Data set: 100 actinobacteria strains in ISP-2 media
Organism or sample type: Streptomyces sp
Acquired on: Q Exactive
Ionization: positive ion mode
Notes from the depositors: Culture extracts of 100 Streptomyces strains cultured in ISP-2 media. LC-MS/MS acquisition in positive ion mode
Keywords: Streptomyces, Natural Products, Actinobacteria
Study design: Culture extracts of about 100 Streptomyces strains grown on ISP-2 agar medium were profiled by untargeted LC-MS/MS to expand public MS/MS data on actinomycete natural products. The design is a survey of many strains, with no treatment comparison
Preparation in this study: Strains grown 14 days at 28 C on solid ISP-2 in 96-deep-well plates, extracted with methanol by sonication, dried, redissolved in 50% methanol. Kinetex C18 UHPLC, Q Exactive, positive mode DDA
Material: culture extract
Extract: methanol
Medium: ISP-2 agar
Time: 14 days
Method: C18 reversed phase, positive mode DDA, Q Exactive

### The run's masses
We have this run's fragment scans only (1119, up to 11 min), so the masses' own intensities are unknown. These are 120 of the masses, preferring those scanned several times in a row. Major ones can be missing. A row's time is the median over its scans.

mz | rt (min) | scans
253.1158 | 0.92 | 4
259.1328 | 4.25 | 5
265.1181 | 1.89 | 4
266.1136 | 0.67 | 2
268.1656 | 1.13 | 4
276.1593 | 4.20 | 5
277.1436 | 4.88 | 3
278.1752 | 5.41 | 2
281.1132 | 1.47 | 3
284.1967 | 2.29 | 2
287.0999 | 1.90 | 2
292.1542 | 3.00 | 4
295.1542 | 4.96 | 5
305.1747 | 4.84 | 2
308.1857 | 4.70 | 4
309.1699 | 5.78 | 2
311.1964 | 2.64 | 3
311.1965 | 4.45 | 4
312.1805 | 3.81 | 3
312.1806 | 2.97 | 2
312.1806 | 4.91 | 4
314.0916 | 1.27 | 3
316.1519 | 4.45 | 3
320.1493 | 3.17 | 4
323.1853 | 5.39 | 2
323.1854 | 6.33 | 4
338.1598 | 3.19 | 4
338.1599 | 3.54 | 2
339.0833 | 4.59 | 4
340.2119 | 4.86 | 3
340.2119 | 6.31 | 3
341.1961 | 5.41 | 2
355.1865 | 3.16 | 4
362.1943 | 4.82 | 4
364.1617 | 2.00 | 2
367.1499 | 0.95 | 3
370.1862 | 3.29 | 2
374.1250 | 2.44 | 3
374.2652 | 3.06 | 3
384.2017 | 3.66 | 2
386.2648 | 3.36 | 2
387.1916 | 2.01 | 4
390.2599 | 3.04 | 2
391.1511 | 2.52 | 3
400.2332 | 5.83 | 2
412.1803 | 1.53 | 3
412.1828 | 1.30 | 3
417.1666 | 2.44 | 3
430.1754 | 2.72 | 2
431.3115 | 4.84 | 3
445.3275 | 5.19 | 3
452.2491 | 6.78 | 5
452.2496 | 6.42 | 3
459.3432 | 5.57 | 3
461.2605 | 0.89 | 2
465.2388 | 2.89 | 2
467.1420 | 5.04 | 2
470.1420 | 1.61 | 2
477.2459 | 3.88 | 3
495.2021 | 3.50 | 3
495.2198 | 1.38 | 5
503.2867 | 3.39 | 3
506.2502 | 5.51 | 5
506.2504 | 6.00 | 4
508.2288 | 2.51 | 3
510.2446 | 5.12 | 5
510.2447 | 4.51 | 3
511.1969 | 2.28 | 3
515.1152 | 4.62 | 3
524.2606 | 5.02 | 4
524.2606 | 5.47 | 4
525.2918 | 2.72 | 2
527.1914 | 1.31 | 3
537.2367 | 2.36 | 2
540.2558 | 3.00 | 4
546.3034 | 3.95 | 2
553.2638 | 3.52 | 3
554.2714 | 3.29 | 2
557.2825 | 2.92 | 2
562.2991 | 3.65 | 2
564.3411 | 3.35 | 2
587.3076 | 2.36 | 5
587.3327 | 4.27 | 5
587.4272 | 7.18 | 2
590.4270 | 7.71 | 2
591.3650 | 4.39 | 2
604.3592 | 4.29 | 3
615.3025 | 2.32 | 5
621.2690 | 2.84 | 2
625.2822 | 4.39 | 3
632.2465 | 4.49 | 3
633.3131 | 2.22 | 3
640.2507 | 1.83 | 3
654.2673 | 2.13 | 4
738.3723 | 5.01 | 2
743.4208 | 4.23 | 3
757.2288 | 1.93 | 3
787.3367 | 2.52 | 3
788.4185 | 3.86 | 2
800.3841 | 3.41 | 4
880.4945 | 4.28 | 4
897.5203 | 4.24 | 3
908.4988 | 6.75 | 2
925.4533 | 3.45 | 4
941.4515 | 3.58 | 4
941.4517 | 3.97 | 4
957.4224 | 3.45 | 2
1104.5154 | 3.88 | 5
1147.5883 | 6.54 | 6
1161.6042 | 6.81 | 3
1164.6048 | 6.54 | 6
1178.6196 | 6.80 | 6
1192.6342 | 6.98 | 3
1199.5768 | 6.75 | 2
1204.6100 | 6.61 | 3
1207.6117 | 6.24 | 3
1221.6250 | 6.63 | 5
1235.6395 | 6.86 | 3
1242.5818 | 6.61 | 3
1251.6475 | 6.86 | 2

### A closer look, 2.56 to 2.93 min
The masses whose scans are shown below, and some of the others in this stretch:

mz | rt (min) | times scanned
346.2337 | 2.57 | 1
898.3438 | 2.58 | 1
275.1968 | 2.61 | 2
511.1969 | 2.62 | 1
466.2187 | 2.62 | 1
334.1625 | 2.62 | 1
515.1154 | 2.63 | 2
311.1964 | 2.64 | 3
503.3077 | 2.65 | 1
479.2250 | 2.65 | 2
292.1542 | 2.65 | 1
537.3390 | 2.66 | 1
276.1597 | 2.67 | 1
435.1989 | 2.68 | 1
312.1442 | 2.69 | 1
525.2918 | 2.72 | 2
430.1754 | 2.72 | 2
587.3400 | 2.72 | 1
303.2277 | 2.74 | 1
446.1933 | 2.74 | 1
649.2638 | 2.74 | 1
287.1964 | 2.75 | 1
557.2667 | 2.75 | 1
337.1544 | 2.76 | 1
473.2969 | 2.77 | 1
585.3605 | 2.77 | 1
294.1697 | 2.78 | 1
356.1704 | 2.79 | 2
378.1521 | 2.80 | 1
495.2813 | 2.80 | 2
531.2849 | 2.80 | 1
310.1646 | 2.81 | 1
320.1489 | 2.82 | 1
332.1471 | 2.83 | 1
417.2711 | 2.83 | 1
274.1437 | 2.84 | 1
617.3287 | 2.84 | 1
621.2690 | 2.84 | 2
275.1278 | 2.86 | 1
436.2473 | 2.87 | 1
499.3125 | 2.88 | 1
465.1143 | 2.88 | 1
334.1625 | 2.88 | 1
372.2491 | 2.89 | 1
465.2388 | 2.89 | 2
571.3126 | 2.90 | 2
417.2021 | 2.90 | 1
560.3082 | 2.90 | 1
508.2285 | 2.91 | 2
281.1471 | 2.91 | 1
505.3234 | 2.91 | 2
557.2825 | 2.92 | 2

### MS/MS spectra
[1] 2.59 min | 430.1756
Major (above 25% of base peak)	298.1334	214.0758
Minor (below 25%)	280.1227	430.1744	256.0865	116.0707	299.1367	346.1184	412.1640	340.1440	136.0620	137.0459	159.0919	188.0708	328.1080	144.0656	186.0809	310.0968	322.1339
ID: Mass differences fit C5H8O4 to 298.1334. Fragments with one fitting formula: 116.0707 C5H10NO2+. No confident formula. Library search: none.

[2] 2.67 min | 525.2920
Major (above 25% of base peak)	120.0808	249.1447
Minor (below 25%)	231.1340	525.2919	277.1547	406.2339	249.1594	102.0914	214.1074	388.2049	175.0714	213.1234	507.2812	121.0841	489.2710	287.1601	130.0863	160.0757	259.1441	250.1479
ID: C25H41N4O8+; most likely C25H40N4O8 as [M+H]+. No structure assigned.
Fragment ions:
- 102.0914 = C5H12NO+
- 120.0808 = C8H10N+
- 175.0714 = C6H11N2O4+
- 213.1234 = C10H17N2O3+
- 214.1074 = C10H16NO4+
- 231.1340 = C10H19N2O4+
- 249.1447 = C10H21N2O5+
- 249.1594 = C14H21N2O2+
- 277.1547 = C15H21N2O3+
- 406.2339 = C21H32N3O5+
- 507.2812 = C25H39N4O7+
- 525.2919 = C25H41N4O8+ (precursor)

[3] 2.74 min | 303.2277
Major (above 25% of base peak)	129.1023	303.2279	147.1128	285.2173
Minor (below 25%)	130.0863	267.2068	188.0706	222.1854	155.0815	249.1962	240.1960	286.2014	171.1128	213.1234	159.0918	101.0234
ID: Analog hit: 3-hydroxynonanoyl 2-aminopentanoic acid | CCCCCCC(O)CC(=O)NC(CCC)C(=O)O | [M+H]+ | delta +29.0265 | +CH3N. Formula C15H30N2O4, [M+H]+. Treat the relationship as a lead only.
Fragment ions:
- 129.1023 = C6H13N2O+
- 130.0863 = C6H12NO2+
- 147.1128 = C6H15N2O2+
- 267.2068 = C15H27N2O2+
- 285.2173 = C15H29N2O3+
- 303.2279 = C15H31N2O4+ (precursor)

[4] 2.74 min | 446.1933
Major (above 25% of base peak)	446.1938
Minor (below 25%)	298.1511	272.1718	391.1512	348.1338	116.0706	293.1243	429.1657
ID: Tentative composition C22H28N3O7+. Possibly formed in the source.
Fragment ions:
- 116.0706 = C5H10NO2+
- 298.1511 = C14H22N2O5+•
- 348.1338 = C20H18N3O3+
- 391.1512 = C19H23N2O7+
- 429.1657 = C22H25N2O7+
- 446.1938 = C22H28N3O7+ (precursor)

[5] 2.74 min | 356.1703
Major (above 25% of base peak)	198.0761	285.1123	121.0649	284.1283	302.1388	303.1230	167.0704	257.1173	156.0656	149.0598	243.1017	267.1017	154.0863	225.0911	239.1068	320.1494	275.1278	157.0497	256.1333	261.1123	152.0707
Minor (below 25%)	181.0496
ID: Composition C17H26NO7+; not identified further.
Fragment ions:
- 121.0649 = C8H9O+
- 149.0598 = C9H9O2+
- 152.0707 = C8H10NO2+
- 154.0863 = C8H12NO2+
- 156.0656 = C7H10NO3+
- 157.0497 = C7H9O4+
- 167.0704 = C9H11O3+
- 181.0496 = C9H9O4+
- 198.0761 = C9H12NO4+
- 225.0911 = C15H13O2+
- 239.1068 = C16H15O2+
- 243.1017 = C15H15O3+
- 256.1333 = C16H18NO2+
- 257.1173 = C16H17O3+
- 261.1123 = C15H17O4+
- 267.1017 = C17H15O3+
- 275.1278 = C16H19O4+
- 284.1283 = C17H18NO3+
- 285.1123 = C17H17O4+
- 302.1388 = C17H20NO4+
- 303.1230 = C17H19O5+
- 320.1494 = C17H22NO5+

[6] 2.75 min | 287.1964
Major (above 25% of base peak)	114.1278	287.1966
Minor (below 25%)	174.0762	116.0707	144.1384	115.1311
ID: Formula candidates: C14H27N2O4+, score 0.83. If right, neutral C14H26N2O4, [M+H]+. Assuming C14H27N2O4+: fragment formulas: 174.0762 C7H12NO4+, 144.1384 C8H18NO+, 116.0707 C5H10NO2+, 114.1278 C7H16N+. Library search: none.

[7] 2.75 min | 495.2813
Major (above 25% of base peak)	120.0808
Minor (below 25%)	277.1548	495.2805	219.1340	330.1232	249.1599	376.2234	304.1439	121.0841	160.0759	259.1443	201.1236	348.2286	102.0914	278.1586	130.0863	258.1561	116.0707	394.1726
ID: C24H39N4O7+; most likely C24H38N4O7 as [M+H]+. No structure assigned.
Fragment ions:
- 120.0808 = C8H10N+
- 160.0759 = C10H10NO+
- 219.1340 = C9H19N2O4+
- 249.1599 = C14H21N2O2+
- 259.1443 = C15H19N2O2+
- 277.1548 = C15H21N2O3+
- 376.2234 = C20H30N3O4+
- 495.2805 = C24H39N4O7+ (precursor)

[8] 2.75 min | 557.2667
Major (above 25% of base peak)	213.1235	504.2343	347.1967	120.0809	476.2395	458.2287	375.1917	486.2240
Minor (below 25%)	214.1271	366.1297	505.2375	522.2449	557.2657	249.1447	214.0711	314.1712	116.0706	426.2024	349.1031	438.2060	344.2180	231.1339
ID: Fragments with one fitting formula: 120.0809 C8H10N+, 116.0706 C5H10NO2+. Commonly read as 120.0809 (phenylalanine immonium), though other structures fit. No confident formula. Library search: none.

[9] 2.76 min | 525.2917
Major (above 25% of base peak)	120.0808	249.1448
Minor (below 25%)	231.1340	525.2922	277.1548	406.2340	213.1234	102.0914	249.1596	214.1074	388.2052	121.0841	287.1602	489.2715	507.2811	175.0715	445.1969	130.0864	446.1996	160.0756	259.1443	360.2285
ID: C25H41N4O8+; most likely C25H40N4O8 as [M+H]+. No structure assigned.
Fragment ions:
- 102.0914 = C5H12NO+
- 120.0808 = C8H10N+
- 175.0715 = C6H11N2O4+
- 213.1234 = C10H17N2O3+
- 214.1074 = C10H16NO4+
- 231.1340 = C10H19N2O4+
- 249.1448 = C10H21N2O5+
- 249.1596 = C14H21N2O2+
- 277.1548 = C15H21N2O3+
- 287.1602 = C13H23N2O5+
- 406.2340 = C21H32N3O5+
- 489.2715 = C25H37N4O6+
- 507.2811 = C25H39N4O7+
- 525.2922 = C25H41N4O8+ (precursor)

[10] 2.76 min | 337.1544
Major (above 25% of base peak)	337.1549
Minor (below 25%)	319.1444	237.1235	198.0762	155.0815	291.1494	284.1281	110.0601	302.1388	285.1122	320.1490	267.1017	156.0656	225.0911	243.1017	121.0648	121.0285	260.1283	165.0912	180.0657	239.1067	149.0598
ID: Tentative composition C20H21N2O3+.
Fragment ions:
- 110.0601 = C6H8NO+
- 121.0285 = C7H5O2+
- 121.0648 = C8H9O+
- 149.0598 = C9H9O2+
- 155.0815 = C7H11N2O2+
- 156.0656 = C7H10NO3+
- 165.0912 = C10H13O2+
- 180.0657 = C9H10NO3+
- 225.0911 = C15H13O2+
- 237.1235 = C12H17N2O3+
- 239.1067 = C16H15O2+
- 243.1017 = C15H15O3+
- 260.1283 = C15H18NO3+
- 267.1017 = C17H15O3+
- 284.1281 = C17H18NO3+
- 291.1494 = C19H19N2O+
- 319.1444 = C20H19N2O2+
- 337.1549 = C20H21N2O3+ (precursor)

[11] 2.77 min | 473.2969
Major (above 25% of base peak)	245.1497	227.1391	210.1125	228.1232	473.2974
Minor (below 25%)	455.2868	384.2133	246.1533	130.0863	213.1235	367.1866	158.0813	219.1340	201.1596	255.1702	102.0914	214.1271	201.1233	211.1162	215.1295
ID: Tentative composition C22H41N4O7+.
Fragment ions:
- 130.0863 = C6H12NO2+
- 210.1125 = C11H16NO3+
- 213.1235 = C10H17N2O3+
- 227.1391 = C11H19N2O3+
- 228.1232 = C11H18NO4+
- 245.1497 = C11H21N2O4+
- 384.2133 = C18H30N3O6+
- 455.2868 = C22H39N4O6+
- 473.2974 = C22H41N4O7+ (precursor)

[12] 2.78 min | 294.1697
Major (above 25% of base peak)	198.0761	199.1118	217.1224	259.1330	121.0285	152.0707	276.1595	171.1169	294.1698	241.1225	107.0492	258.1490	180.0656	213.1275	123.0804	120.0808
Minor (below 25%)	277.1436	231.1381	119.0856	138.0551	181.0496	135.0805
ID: Composition C16H24NO4+; not identified further.
Fragment ions:
- 107.0492 = C7H7O+
- 119.0856 = C9H11+
- 120.0808 = C8H10N+
- 121.0285 = C7H5O2+
- 123.0804 = C8H11O+
- 135.0805 = C9H11O+
- 138.0551 = C7H8NO2+
- 152.0707 = C8H10NO2+
- 171.1169 = C13H15+
- 180.0656 = C9H10NO3+
- 181.0496 = C9H9O4+
- 198.0761 = C9H12NO4+
- 199.1118 = C14H15O+
- 213.1275 = C15H17O+
- 217.1224 = C14H17O2+
- 231.1381 = C15H19O2+
- 241.1225 = C16H17O2+
- 258.1490 = C16H20NO2+
- 259.1330 = C16H19O3+
- 276.1595 = C16H22NO3+
- 277.1436 = C16H21O4+
- 294.1698 = C16H24NO4+ (precursor)

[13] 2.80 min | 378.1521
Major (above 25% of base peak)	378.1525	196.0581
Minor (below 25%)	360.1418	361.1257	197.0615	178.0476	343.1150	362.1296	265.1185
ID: C17H25NNaO7+; most likely C17H25NO7 as [M+Na]+. No structure assigned.
Fragment ions:
- 178.0476 = C7H9NNaO3+
- 196.0581 = C7H11NNaO4+
- 360.1418 = C17H23NNaO6+
- 361.1257 = C17H22NaO7+
- 378.1525 = C17H25NNaO7+ (precursor)

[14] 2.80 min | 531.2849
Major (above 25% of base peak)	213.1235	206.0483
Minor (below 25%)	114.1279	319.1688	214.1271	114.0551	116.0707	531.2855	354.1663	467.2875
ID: Fragments with one fitting formula: 116.0707 C5H10NO2+, 114.1279 C7H16N+, 114.0551 C5H8NO2+. No confident formula. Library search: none.

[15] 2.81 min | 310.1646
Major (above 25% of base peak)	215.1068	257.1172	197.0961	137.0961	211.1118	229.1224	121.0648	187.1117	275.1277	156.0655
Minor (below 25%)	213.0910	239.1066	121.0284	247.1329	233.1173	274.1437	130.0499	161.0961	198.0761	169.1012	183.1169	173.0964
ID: Composition C16H24NO5+; not identified further.
Fragment ions:
- 121.0284 = C7H5O2+
- 121.0648 = C8H9O+
- 130.0499 = C5H8NO3+
- 137.0961 = C9H13O+
- 156.0655 = C7H10NO3+
- 161.0961 = C11H13O+
- 169.1012 = C13H13+
- 173.0964 = C12H13O+
- 183.1169 = C14H15+
- 187.1117 = C13H15O+
- 197.0961 = C14H13O+
- 198.0761 = C9H12NO4+
- 211.1118 = C15H15O+
- 213.0910 = C14H13O2+
- 215.1068 = C14H15O2+
- 229.1224 = C15H17O2+
- 233.1173 = C14H17O3+
- 239.1066 = C16H15O2+
- 247.1329 = C15H19O3+
- 257.1172 = C16H17O3+
- 274.1437 = C16H20NO3+
- 275.1277 = C16H19O4+

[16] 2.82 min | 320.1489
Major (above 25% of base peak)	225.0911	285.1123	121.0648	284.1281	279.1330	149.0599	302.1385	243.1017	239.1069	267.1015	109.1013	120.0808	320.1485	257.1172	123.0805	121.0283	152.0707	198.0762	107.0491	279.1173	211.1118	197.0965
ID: Composition C17H22NO5+; not identified further.
Fragment ions:
- 107.0491 = C7H7O+
- 109.1013 = C8H13+
- 120.0808 = C8H10N+
- 121.0283 = C7H5O2+
- 121.0648 = C8H9O+
- 123.0805 = C8H11O+
- 149.0599 = C9H9O2+
- 152.0707 = C8H10NO2+
- 197.0965 = C14H13O+
- 198.0762 = C9H12NO4+
- 211.1118 = C15H15O+
- 225.0911 = C15H13O2+
- 239.1069 = C16H15O2+
- 243.1017 = C15H15O3+
- 257.1172 = C16H17O3+
- 267.1015 = C17H15O3+
- 284.1281 = C17H18NO3+
- 285.1123 = C17H17O4+
- 302.1385 = C17H20NO4+
- 320.1485 = C17H22NO5+ (precursor)

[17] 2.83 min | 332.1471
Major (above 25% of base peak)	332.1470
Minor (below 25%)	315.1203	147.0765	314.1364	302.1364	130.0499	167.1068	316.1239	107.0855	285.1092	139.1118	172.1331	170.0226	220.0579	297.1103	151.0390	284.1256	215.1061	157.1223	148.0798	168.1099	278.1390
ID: C16H23NNaO5+; most likely C16H23NO5 as [M+Na]+. No structure assigned.
Fragment ions:
- 107.0855 = C8H11+
- 130.0499 = C5H8NO3+
- 139.1118 = C9H15O+
- 151.0390 = C8H7O3+
- 167.1068 = C10H15O2+
- 172.1331 = C9H18NO2+
- 220.0579 = C9H11NNaO4+
- 285.1092 = C15H18NaO4+
- 302.1364 = C15H21NNaO4+
- 314.1364 = C16H21NNaO4+
- 315.1203 = C16H20NaO5+
- 332.1470 = C16H23NNaO5+ (precursor)

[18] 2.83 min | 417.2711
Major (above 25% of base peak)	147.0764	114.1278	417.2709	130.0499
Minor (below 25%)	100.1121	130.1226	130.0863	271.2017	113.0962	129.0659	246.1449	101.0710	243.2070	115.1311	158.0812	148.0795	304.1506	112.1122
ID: C19H37N4O6+; most likely C19H36N4O6 as [M+H]+. No structure assigned. Likely class: Peptidomimetics.
Fragment ions:
- 100.1121 = C6H14N+
- 114.1278 = C7H16N+
- 130.0499 = C5H8NO3+
- 130.0863 = C6H12NO2+
- 130.1226 = C7H16NO+
- 147.0764 = C5H11N2O3+
- 271.2017 = C14H27N2O3+
- 417.2709 = C19H37N4O6+ (precursor)

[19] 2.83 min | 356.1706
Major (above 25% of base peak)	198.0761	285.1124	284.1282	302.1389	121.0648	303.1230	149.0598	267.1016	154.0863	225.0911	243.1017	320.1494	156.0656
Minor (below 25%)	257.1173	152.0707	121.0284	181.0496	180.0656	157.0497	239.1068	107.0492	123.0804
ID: Comes out with scan 13, and together they fit one molecule, C17H25NO7, as [M+Na]+ there and [M+H]+ here. So this ion is probably C17H26NO7+.
Fragment ions:
- 107.0492 = C7H7O+
- 121.0284 = C7H5O2+
- 121.0648 = C8H9O+
- 123.0804 = C8H11O+
- 149.0598 = C9H9O2+
- 152.0707 = C8H10NO2+
- 154.0863 = C8H12NO2+
- 156.0656 = C7H10NO3+
- 157.0497 = C7H9O4+
- 180.0656 = C9H10NO3+
- 181.0496 = C9H9O4+
- 198.0761 = C9H12NO4+
- 225.0911 = C15H13O2+
- 239.1068 = C16H15O2+
- 243.1017 = C15H15O3+
- 257.1173 = C16H17O3+
- 267.1016 = C17H15O3+
- 284.1282 = C17H18NO3+
- 285.1124 = C17H17O4+
- 302.1389 = C17H20NO4+
- 303.1230 = C17H19O5+
- 320.1494 = C17H22NO5+

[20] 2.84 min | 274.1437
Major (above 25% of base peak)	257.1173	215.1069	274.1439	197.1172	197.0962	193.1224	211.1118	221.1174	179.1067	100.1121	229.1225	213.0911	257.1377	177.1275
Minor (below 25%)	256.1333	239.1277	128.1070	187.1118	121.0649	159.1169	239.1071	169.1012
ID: Composition C16H20NO3+; not identified further.
Fragment ions:
- 100.1121 = C6H14N+
- 121.0649 = C8H9O+
- 128.1070 = C7H14NO+
- 159.1169 = C12H15+
- 169.1012 = C13H13+
- 177.1275 = C12H17O+
- 179.1067 = C11H15O2+
- 187.1118 = C13H15O+
- 193.1224 = C12H17O2+
- 197.0962 = C14H13O+
- 197.1172 = C11H17O3+
- 211.1118 = C15H15O+
- 213.0911 = C14H13O2+
- 215.1069 = C14H15O2+
- 221.1174 = C13H17O3+
- 229.1225 = C15H17O2+
- 239.1071 = C16H15O2+
- 256.1333 = C16H18NO2+
- 257.1173 = C16H17O3+
- 274.1439 = C16H20NO3+ (precursor)

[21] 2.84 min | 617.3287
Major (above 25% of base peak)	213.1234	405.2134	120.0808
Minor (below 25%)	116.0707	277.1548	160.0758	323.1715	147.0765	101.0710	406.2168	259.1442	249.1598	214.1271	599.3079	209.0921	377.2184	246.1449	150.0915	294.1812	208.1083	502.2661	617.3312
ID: C30H45N6O8+; most likely C30H44N6O8 as [M+H]+. No structure assigned.
Fragment ions:
- 101.0710 = C4H9N2O+
- 116.0707 = C5H10NO2+
- 120.0808 = C8H10N+
- 147.0765 = C5H11N2O3+
- 160.0758 = C10H10NO+
- 209.0921 = C10H13N2O3+
- 213.1234 = C10H17N2O3+
- 249.1598 = C14H21N2O2+
- 259.1442 = C15H19N2O2+
- 277.1548 = C15H21N2O3+
- 405.2134 = C20H29N4O5+
- 617.3312 = C30H45N6O8+ (precursor)
Ranked candidates for C30H44N6O8 [M+H]+:
- CCCCCC=CCCC(=O)NC(CC(=O)O)C(=O)NC(Cc1cnc[nH]1)C(=O)N1CCCC1C(=O)N1CCCC1C(=O)O (in silico) (8%)
- CCC(C)C(N)C(=O)NC(Cc1ccc(O)cc1)C(=O)NC(CCC(N)=O)C(=O)N1CCCC1C(=O)N1CCCC1C(=O)O (in silico) (3%)
- CC(C)CC(NC(=O)C(Cc1ccc(O)cc1)NC(=O)CN)C(=O)NC(C)C(=O)N1CCCC1C(=O)N1CCCC1C(=O)O (in silico) (3%)
- none of these (86%)

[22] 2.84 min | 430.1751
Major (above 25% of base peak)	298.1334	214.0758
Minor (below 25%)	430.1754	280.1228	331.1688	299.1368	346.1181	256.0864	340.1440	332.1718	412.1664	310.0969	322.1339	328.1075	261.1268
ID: Mass differences fit C5H8O4 to 298.1334. No confident formula. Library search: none.

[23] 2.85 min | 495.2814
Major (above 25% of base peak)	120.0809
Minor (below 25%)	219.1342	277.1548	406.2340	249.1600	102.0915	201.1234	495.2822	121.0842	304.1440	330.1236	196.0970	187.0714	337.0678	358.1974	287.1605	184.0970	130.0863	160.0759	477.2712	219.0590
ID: C24H39N4O7+; most likely C24H38N4O7 as [M+H]+. No structure assigned.
Fragment ions:
- 102.0915 = C5H12NO+
- 120.0809 = C8H10N+
- 201.1234 = C9H17N2O3+
- 219.1342 = C9H19N2O4+
- 249.1600 = C14H21N2O2+
- 277.1548 = C15H21N2O3+
- 406.2340 = C21H32N3O5+
- 495.2822 = C24H39N4O7+ (precursor)

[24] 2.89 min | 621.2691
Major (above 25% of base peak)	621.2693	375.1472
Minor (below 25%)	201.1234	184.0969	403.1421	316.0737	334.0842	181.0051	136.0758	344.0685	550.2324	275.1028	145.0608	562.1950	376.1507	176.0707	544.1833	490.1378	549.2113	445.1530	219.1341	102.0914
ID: Mass differences fit C3H9N to 562.1950. Fragments with one fitting formula: 145.0608 C5H9N2O3+, 136.0758 C8H10NO+, 102.0914 C5H12NO+. No confident formula. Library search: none.

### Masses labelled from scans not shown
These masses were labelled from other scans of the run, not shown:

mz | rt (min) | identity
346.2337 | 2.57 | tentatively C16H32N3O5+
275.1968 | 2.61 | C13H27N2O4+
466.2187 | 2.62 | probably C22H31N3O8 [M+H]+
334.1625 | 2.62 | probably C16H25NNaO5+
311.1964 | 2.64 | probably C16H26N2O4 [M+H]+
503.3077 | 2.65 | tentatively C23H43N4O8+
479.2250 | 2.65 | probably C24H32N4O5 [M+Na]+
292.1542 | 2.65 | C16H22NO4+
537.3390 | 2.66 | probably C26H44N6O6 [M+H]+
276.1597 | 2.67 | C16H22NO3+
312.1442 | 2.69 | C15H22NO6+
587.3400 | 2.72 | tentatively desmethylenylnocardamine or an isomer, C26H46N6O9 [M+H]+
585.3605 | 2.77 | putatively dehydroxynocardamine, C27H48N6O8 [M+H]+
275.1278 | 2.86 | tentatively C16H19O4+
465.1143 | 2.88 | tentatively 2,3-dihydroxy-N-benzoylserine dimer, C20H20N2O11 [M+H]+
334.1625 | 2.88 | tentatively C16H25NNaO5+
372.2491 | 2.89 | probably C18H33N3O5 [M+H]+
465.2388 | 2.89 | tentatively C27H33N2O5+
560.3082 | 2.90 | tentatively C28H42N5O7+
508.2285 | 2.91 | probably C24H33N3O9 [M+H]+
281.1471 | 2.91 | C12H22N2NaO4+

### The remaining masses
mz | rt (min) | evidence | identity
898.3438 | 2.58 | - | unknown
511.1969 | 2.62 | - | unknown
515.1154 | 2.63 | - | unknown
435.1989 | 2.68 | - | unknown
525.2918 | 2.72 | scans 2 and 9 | probably C25H40N4O8 [M+H]+
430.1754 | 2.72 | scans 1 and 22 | unknown
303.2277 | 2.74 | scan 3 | probably C15H30N2O4 [M+H]+
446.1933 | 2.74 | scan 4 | tentatively C22H28N3O7+
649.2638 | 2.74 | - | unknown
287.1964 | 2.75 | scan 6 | unknown
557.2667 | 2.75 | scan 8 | unknown
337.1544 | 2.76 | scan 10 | tentatively C20H21N2O3+
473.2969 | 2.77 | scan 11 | tentatively C22H41N4O7+
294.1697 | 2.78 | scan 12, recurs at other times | C16H24NO4+ (perhaps background, or a peak's tail)
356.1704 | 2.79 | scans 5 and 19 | probably C17H25NO7 [M+H]+
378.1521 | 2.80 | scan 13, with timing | probably [M+Na]+ of the molecule that gives 356.1704 (C17H25NO7)
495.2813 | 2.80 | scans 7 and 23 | probably C24H38N4O7 [M+H]+
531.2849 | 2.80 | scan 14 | unknown
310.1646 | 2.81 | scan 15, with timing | probably [M+H]+ of the molecule that gives 332.1471 (C16H23NO5)
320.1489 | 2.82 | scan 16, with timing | probably [M+H-2H2O]+ of the molecule that gives 356.1704 (C17H25NO7)
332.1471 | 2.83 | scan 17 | probably C16H23NO5 [M+Na]+
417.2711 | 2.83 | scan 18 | probably C19H36N4O6 [M+H]+
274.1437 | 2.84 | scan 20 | C16H20NO3+
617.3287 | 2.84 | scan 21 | probably C30H44N6O8 [M+H]+
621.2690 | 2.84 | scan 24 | unknown
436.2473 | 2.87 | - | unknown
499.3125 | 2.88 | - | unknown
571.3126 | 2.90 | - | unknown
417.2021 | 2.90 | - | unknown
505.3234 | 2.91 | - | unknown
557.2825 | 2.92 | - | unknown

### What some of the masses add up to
- At 2.79 min, 3 masses probably come from one molecule, C17H25NO7: 356.1704 [M+H]+, 378.1521 [M+Na]+ and 320.1489 [M+H-2H2O]+.
- At 2.83 min, 2 masses probably come from one molecule, C16H23NO5: 332.1471 [M+Na]+ and 310.1646 [M+H]+.